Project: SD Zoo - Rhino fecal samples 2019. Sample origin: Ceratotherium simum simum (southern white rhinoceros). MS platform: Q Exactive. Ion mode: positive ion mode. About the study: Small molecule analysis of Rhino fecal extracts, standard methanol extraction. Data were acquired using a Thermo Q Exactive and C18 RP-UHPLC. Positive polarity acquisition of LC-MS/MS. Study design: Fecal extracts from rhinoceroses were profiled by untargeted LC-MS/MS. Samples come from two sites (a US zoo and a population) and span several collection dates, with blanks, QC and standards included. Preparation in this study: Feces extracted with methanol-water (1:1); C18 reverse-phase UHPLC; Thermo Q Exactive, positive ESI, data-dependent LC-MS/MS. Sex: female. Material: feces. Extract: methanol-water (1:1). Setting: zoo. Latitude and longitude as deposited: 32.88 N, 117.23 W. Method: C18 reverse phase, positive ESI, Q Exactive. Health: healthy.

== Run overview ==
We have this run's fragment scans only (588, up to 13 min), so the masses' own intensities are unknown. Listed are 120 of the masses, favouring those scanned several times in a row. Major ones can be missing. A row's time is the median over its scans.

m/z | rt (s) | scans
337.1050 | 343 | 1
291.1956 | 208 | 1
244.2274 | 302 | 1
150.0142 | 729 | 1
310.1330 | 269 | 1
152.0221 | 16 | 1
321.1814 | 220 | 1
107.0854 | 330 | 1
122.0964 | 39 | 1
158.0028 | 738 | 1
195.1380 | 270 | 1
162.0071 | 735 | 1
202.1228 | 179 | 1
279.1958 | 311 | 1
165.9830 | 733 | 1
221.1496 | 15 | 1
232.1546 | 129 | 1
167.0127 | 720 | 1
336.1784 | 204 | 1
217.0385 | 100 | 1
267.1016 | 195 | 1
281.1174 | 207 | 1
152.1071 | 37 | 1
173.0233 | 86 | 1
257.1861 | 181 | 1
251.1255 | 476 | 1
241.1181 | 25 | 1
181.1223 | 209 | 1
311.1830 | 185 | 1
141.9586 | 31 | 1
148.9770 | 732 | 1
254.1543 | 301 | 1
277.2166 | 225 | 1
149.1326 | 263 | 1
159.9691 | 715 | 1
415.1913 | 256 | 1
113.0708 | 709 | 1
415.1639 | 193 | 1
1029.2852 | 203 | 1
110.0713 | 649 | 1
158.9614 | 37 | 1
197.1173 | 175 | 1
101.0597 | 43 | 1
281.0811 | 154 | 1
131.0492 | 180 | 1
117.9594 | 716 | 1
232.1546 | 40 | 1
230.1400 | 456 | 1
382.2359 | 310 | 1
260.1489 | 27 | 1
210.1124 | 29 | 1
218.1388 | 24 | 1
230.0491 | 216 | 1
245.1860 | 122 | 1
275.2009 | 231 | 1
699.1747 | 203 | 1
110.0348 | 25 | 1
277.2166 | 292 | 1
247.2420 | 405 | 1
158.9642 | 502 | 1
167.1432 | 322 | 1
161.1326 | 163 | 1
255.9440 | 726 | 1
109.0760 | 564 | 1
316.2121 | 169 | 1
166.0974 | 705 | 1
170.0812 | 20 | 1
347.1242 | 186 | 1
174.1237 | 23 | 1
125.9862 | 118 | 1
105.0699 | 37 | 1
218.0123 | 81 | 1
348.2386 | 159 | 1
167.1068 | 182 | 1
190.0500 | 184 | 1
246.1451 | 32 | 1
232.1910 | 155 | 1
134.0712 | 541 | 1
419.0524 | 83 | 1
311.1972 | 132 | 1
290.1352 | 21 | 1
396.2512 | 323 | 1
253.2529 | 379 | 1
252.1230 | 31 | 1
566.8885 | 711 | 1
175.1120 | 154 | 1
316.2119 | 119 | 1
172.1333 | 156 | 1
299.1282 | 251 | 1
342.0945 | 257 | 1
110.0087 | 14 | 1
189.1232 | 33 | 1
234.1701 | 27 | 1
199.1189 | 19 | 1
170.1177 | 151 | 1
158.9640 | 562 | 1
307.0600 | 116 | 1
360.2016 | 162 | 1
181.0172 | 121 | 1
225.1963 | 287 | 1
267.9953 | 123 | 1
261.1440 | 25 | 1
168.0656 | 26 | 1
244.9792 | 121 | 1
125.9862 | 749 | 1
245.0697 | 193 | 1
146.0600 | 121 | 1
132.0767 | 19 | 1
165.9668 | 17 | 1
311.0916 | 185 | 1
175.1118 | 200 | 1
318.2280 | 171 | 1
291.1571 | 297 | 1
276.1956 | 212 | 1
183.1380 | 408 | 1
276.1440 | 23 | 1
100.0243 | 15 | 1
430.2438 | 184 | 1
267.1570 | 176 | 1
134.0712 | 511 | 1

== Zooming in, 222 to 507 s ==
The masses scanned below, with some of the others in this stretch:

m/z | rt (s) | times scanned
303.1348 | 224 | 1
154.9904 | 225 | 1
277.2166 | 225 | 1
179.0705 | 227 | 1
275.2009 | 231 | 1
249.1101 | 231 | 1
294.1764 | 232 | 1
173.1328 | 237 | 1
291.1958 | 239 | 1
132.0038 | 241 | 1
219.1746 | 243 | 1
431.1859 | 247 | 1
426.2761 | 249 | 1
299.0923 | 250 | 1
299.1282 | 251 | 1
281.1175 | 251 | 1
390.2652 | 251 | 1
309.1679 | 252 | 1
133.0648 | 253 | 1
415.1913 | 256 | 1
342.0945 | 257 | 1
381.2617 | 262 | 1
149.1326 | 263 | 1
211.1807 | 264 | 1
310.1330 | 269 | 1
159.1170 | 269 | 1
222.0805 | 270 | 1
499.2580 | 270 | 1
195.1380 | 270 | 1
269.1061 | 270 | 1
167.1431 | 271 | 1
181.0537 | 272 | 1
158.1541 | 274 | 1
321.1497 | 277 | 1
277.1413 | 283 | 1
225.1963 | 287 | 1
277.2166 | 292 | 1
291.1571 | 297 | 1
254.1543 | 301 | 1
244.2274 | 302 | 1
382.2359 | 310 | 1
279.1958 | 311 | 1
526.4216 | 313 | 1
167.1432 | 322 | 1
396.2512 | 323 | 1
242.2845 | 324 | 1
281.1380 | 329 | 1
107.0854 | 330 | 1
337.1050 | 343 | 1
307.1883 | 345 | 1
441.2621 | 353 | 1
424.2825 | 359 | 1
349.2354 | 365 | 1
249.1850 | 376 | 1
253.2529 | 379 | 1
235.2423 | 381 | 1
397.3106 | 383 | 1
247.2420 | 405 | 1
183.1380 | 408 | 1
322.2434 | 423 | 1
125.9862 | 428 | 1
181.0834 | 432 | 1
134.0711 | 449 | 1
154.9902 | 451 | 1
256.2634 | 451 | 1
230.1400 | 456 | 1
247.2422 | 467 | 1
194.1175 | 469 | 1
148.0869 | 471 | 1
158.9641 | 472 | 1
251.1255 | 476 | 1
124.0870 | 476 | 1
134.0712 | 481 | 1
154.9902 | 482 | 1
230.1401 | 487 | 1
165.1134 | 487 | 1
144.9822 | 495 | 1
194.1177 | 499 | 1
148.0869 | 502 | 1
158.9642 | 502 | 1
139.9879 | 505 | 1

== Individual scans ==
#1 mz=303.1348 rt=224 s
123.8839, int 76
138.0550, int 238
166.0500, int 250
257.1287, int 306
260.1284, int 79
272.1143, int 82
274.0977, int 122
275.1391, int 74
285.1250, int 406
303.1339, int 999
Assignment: Ion C16H19N2O4+, likely [M+H]+ of C16H18N2O4; structure open.
Assigned peaks:
- m/z 138.0550 C7H8NO2+
- m/z 166.0500 C8H8NO3+
- m/z 257.1287 C15H17N2O2+ (CH2O2 lost)
- m/z 260.1284 C15H18NO3+ (HNCO lost)
- m/z 275.1391 C15H19N2O3+ (CO lost)
- m/z 303.1339 C16H19N2O4+ (precursor)

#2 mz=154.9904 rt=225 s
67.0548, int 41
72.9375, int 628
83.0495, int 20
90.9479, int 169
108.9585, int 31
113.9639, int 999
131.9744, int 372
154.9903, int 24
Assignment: Likely inorganic or metal-containing ion.

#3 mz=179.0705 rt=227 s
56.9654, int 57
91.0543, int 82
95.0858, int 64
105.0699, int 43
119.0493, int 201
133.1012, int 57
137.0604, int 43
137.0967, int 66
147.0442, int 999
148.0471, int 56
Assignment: Ion formula C10H11O3+; adduct and structure open.
Assigned peaks:
- m/z 91.0543 C7H7+ (C3H4O3 lost)
- m/z 95.0858 C7H11+ (C3O3 lost)
- m/z 105.0699 C8H9+ (C2H2O3 lost)
- m/z 119.0493 C8H7O+ (C2H4O2 lost)
- m/z 137.0604 C8H9O2+ (C2H2O lost)
- m/z 147.0442 C9H7O2+ (CH4O lost)

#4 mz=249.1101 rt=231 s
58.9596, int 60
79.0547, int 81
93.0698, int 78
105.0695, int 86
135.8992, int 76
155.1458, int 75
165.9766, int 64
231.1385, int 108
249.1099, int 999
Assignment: Ion formula probably C12H18NaO4+. A better scan would help confirm this.

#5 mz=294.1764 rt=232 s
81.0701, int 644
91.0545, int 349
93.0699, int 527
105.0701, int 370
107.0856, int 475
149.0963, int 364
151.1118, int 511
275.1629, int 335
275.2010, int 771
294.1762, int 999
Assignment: Ion formula probably C15H26NaO4+. The selected precursor is its M+1 isotope peak.

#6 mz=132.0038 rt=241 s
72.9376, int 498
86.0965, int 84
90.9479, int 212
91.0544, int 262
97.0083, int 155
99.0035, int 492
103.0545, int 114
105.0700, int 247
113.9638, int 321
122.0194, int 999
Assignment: No formula scored well. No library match.

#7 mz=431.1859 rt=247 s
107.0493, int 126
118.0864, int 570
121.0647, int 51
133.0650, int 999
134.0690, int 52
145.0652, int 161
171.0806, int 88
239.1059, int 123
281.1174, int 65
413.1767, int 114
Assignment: Ion formula C27H27O5+; adduct and structure open. A better scan would help confirm this.
Assigned peaks:
- m/z 107.0493 C7H7O+
- m/z 121.0647 C8H9O+
- m/z 133.0650 C9H9O+
- m/z 145.0652 C10H9O+
- m/z 171.0806 C12H11O+
- m/z 239.1059 C16H15O2+
- m/z 281.1174 C18H17O3+

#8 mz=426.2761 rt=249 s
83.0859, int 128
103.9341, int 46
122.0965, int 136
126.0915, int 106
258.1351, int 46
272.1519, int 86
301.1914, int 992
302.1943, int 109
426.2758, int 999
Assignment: Ion formula probably C25H36N3O3+.
Assigned peaks:
- m/z 83.0859 C6H11+
- m/z 122.0965 C8H12N+
- m/z 126.0915 C7H12NO+
- m/z 301.1914 C18H25N2O2+
- m/z 426.2758 C25H36N3O3+ (precursor)

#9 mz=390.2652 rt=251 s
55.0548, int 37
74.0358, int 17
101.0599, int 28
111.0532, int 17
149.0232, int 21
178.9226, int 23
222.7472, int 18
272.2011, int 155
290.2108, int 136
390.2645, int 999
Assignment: Ion formula C23H36NO4+; adduct and structure open. A better scan would help confirm this.
Assigned peaks:
- m/z 55.0548 C4H7+
- m/z 101.0599 C5H9O2+
- m/z 149.0232 C8H5O3+
- m/z 272.2011 C18H26NO+
- m/z 290.2108 C18H28NO2+
- m/z 390.2645 C23H36NO4+ (precursor)

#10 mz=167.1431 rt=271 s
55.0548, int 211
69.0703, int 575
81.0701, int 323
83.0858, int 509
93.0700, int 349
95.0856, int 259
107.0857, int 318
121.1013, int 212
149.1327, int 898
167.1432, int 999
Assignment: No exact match. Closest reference: Citronellic acid, CC(C)=CCCC(C)CC(=O)O ([M+H-H2O]+ 153.1274), shifted by +14.0157 (+CH2). That gives C11H19O+. Most simply one more CH2 (methylated form or homolog), position undetermined. The scaffold is a hypothesis.
Assigned peaks:
- m/z 55.0548 C4H7+
- m/z 69.0703 C5H9+ (C6H10O lost)
- m/z 81.0701 C6H9+ (C5H10O lost)
- m/z 83.0858 C6H11+ (C5H8O lost)
- m/z 93.0700 C7H9+ (C4H10O lost)
- m/z 95.0856 C7H11+ (C4H8O lost)
- m/z 107.0857 C8H11+ (C3H8O lost)
- m/z 121.1013 C9H13+ (C2H6O lost)
- m/z 149.1327 C11H17+ (H2O lost)
- m/z 167.1432 C11H19O+ (precursor)

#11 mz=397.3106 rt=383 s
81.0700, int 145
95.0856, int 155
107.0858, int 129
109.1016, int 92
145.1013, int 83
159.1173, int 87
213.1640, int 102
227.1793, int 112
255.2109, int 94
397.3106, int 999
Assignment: Ion formula C27H41O2+; adduct and structure open.
Assigned peaks:
- m/z 81.0700 C6H9+
- m/z 95.0856 C7H11+
- m/z 107.0858 C8H11+
- m/z 109.1016 C8H13+
- m/z 145.1013 C11H13+
- m/z 159.1173 C12H15+
- m/z 213.1640 C16H21+
- m/z 227.1793 C17H23+
- m/z 255.2109 C19H27+
- m/z 397.3106 C27H41O2+ (precursor)

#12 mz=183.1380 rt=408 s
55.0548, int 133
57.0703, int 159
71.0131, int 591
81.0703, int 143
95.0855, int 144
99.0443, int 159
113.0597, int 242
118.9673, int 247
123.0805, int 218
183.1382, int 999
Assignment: Ion C11H19O2+, likely [M+H]+ of C11H18O2; structure open.
Assigned peaks:
- m/z 55.0548 C4H7+
- m/z 57.0703 C4H9+
- m/z 71.0131 C3H3O2+
- m/z 81.0703 C6H9+
- m/z 95.0855 C7H11+ (C4H8O2 lost)
- m/z 99.0443 C5H7O2+ (C6H12 lost)
- m/z 113.0597 C6H9O2+ (C5H10 lost)
- m/z 123.0805 C8H11O+ (C3H8O lost)
- m/z 183.1382 C11H19O2+ (precursor)
Candidates for C11H18O2 [M+H]+, with the chance of each:
- 2-hexyl-2,3-dihydropyran-4-one, CCCCCCC1CC(=O)C=CO1 (13%)
- 4-hexyl-3-hydroxycyclopent-2-en-1-one, CCCCCCC1CC(=O)C=C1O (4%)
- 2-methyl-2-pentyl-3H-pyran-4-one, CCCCCC1(C)CC(=O)C=CO1 (4%)
- 3-methyl-2-pentyl-2,3-dihydropyran-4-one, CCCCCC1OC=CC(=O)C1C (3%)
- not listed (76%)

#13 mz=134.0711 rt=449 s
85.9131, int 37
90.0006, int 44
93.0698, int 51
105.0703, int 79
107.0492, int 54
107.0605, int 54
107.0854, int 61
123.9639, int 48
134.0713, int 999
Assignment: Ion formula probably C7H8N3+.

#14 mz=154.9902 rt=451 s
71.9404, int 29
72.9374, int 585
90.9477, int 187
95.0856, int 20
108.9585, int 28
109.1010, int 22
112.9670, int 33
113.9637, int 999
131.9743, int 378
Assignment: Likely inorganic or metal-containing ion.

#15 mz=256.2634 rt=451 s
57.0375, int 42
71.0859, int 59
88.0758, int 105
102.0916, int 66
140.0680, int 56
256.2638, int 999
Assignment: Ion C16H34NO+, likely [M+H]+ of C16H33NO; structure open.
Assigned peaks:
- m/z 71.0859 C5H11+
- m/z 88.0758 C4H10NO+
- m/z 102.0916 C5H12NO+
- m/z 256.2638 C16H34NO+ (precursor)
Candidates for C16H33NO [M+H]+, with the chance of each:
- 4-Dodecylmorpholine, CCCCCCCCCCCCN1CCOCC1 (42%)
- Palmitamide, CCCCCCCCCCCCCCCC(N)=O (10%)
- not listed (48%)

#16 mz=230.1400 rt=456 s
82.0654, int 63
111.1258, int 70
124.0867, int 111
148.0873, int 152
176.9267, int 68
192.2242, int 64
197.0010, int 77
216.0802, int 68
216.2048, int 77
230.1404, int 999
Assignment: Ion formula probably C12H16N5+. A better scan would help confirm this.

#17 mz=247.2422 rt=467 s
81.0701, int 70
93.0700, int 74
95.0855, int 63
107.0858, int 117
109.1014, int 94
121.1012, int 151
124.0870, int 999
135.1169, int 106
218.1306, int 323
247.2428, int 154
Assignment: Ion formula C18H31+; adduct and structure open. A better scan would help confirm this. Some main peaks are unassigned, so the spectrum may be mixed.

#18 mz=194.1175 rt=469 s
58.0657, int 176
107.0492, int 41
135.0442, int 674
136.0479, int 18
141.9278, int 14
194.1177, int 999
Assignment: [M]+ of C11H16NO2; best candidate, uncertain: (4-carboxyphenyl)methyl-trimethylazanium, C[N+](C)(C)Cc1ccc(C(=O)O)cc1.
Assigned peaks:
- m/z 58.0657 C3H8N+
- m/z 107.0492 C7H7O+ (C4H9NO lost)
- m/z 135.0442 C8H7O2+ (C3H9N lost)
- m/z 194.1177 C11H16NO2+ (precursor)
Candidates for C11H16NO2 [M]+, with the chance of each:
- (4-carboxyphenyl)methyl-trimethylazanium, C[N+](C)(C)Cc1ccc(C(=O)O)cc1 (58%)
- (3-carboxyphenyl)methyl-trimethylazanium, C[N+](C)(C)Cc1cccc(C(=O)O)c1 (6%)
- not listed (36%)

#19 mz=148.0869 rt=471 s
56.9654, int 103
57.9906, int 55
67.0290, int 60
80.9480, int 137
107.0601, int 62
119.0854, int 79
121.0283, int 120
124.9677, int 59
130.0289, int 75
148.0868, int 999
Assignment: Ion formula probably C8H10N3+. A better scan would help confirm this.

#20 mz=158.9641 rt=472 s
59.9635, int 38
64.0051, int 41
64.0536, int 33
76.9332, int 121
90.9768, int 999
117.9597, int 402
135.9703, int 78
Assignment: Likely salt cluster ion.

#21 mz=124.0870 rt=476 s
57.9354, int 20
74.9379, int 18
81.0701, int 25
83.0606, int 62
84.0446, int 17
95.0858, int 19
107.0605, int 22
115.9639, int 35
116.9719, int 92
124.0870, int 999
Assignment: Ion formula C6H10N3+; adduct and structure open.

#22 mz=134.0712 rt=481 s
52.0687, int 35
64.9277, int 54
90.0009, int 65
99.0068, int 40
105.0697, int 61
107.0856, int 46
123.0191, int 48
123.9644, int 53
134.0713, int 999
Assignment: Ion formula probably C7H8N3+. A better scan would help confirm this.

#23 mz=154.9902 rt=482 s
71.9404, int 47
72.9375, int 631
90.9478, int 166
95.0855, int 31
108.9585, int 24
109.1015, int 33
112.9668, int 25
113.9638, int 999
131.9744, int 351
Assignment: Likely inorganic or metal-containing ion.

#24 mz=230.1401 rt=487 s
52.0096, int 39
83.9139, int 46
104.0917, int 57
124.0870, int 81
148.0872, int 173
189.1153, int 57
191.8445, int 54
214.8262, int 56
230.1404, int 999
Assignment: Ion formula C12H16N5+; adduct and structure open. A better scan would help confirm this.

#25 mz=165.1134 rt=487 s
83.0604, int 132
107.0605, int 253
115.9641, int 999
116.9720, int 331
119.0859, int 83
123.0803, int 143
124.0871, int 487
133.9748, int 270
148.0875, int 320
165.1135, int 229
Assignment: Ion formula probably C8H13N4+.

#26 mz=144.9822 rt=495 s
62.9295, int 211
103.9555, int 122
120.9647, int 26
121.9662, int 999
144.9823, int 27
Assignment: Likely inorganic or metal-containing ion.

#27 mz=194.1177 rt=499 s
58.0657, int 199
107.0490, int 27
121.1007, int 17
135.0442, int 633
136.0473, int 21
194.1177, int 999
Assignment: [M]+ of C11H16NO2; best candidate, uncertain: (4-carboxyphenyl)methyl-trimethylazanium, C[N+](C)(C)Cc1ccc(C(=O)O)cc1.
Assigned peaks:
- m/z 58.0657 C3H8N+
- m/z 107.0490 C7H7O+ (C4H9NO lost)
- m/z 135.0442 C8H7O2+ (C3H9N lost)
- m/z 194.1177 C11H16NO2+ (precursor)
Candidates for C11H16NO2 [M]+, with the chance of each:
- (4-carboxyphenyl)methyl-trimethylazanium, C[N+](C)(C)Cc1ccc(C(=O)O)cc1 (58%)
- (3-carboxyphenyl)methyl-trimethylazanium, C[N+](C)(C)Cc1cccc(C(=O)O)c1 (6%)
- not listed (36%)

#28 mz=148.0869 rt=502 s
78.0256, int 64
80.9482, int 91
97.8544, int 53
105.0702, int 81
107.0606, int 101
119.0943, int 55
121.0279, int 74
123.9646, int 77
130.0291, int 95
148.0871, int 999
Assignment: Ion formula probably C8H10N3+.

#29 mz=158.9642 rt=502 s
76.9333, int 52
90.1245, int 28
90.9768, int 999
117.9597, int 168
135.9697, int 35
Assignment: Likely salt cluster ion.

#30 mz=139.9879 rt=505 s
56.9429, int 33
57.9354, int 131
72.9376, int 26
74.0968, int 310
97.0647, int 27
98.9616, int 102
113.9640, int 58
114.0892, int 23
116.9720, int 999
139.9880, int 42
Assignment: Likely inorganic or metal-containing ion.

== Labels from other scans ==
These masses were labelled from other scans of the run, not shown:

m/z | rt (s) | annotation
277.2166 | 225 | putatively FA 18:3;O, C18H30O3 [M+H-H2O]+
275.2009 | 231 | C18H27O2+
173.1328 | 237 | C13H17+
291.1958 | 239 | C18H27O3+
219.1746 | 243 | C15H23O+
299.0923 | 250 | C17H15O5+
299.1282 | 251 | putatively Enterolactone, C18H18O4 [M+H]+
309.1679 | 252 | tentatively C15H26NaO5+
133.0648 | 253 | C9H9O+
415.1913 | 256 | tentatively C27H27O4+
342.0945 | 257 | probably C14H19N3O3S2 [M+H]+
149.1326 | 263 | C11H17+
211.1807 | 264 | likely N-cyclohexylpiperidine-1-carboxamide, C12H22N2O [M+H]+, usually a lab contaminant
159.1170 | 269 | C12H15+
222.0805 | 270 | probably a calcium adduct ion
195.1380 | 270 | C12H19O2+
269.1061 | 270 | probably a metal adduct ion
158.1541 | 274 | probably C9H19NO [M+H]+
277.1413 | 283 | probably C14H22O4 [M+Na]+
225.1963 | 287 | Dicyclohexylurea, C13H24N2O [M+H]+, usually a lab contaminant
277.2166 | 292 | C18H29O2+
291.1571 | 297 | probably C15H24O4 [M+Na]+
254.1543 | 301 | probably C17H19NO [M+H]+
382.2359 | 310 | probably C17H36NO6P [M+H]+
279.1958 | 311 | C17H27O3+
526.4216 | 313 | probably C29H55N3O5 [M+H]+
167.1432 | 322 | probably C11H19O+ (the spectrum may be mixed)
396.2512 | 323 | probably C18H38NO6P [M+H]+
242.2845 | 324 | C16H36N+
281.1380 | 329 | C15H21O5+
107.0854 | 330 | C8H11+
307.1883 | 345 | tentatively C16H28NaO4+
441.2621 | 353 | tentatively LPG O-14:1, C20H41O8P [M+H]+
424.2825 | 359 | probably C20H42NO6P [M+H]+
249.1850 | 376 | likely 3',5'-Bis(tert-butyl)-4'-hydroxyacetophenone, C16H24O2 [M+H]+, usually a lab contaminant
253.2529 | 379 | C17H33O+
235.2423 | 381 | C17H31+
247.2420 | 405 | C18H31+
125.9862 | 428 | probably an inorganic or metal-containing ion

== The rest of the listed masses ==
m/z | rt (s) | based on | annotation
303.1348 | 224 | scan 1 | probably C16H18N2O4 [M+H]+
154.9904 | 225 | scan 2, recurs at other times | probably an inorganic or metal-containing ion (perhaps background, or a peak's tail)
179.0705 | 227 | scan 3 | C10H11O3+
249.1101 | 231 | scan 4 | tentatively C12H18NaO4+
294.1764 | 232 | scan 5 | perhaps an isotope peak of C15H26NaO4+
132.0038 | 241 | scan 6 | unknown
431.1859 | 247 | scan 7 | probably C27H27O5+
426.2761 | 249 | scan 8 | tentatively C25H36N3O3+
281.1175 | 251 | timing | probably [M+H-H2O]+ of the molecule that gives 299.1282 (putatively Enterolactone)
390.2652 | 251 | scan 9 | probably C23H36NO4+
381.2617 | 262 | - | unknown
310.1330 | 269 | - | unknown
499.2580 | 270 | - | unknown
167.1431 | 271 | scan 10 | C11H19O+
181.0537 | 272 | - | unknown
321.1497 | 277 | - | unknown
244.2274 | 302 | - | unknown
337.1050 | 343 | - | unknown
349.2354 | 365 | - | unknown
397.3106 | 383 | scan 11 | C27H41O2+
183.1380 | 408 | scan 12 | probably C11H18O2 [M+H]+
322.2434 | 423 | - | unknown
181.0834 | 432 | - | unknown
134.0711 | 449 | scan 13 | tentatively C7H8N3+
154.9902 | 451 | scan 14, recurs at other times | probably an inorganic or metal-containing ion (perhaps background, or a peak's tail)
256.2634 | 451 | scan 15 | probably C16H33NO [M+H]+
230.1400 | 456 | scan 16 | tentatively C12H16N5+
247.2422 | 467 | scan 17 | probably C18H31+ (the spectrum may be mixed)
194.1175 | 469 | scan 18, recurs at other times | tentatively (4-carboxyphenyl)methyl-trimethylazanium, C11H16NO2 [M]+, usually a lab contaminant (perhaps background, or a peak's tail)
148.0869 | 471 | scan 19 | tentatively C8H10N3+
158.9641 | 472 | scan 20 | probably a salt cluster ion
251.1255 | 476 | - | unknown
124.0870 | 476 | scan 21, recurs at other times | probably C6H10N3+ (perhaps background, or a peak's tail)
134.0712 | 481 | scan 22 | tentatively C7H8N3+
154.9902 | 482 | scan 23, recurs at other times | probably an inorganic or metal-containing ion (perhaps background, or a peak's tail)
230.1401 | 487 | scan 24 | probably C12H16N5+
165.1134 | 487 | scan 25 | tentatively C8H13N4+
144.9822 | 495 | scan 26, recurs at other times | probably an inorganic or metal-containing ion (perhaps background, or a peak's tail)
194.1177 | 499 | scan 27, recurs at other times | tentatively (4-carboxyphenyl)methyl-trimethylazanium, C11H16NO2 [M]+, usually a lab contaminant (perhaps background, or a peak's tail)
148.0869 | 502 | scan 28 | tentatively C8H10N3+
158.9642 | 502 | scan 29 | probably a salt cluster ion
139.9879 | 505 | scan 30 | probably an inorganic or metal-containing ion

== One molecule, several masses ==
- At 251 s, 2 masses probably come from one molecule, putatively Enterolactone (C18H18O4): 299.1282 [M+H]+ and 281.1175 [M+H-H2O]+.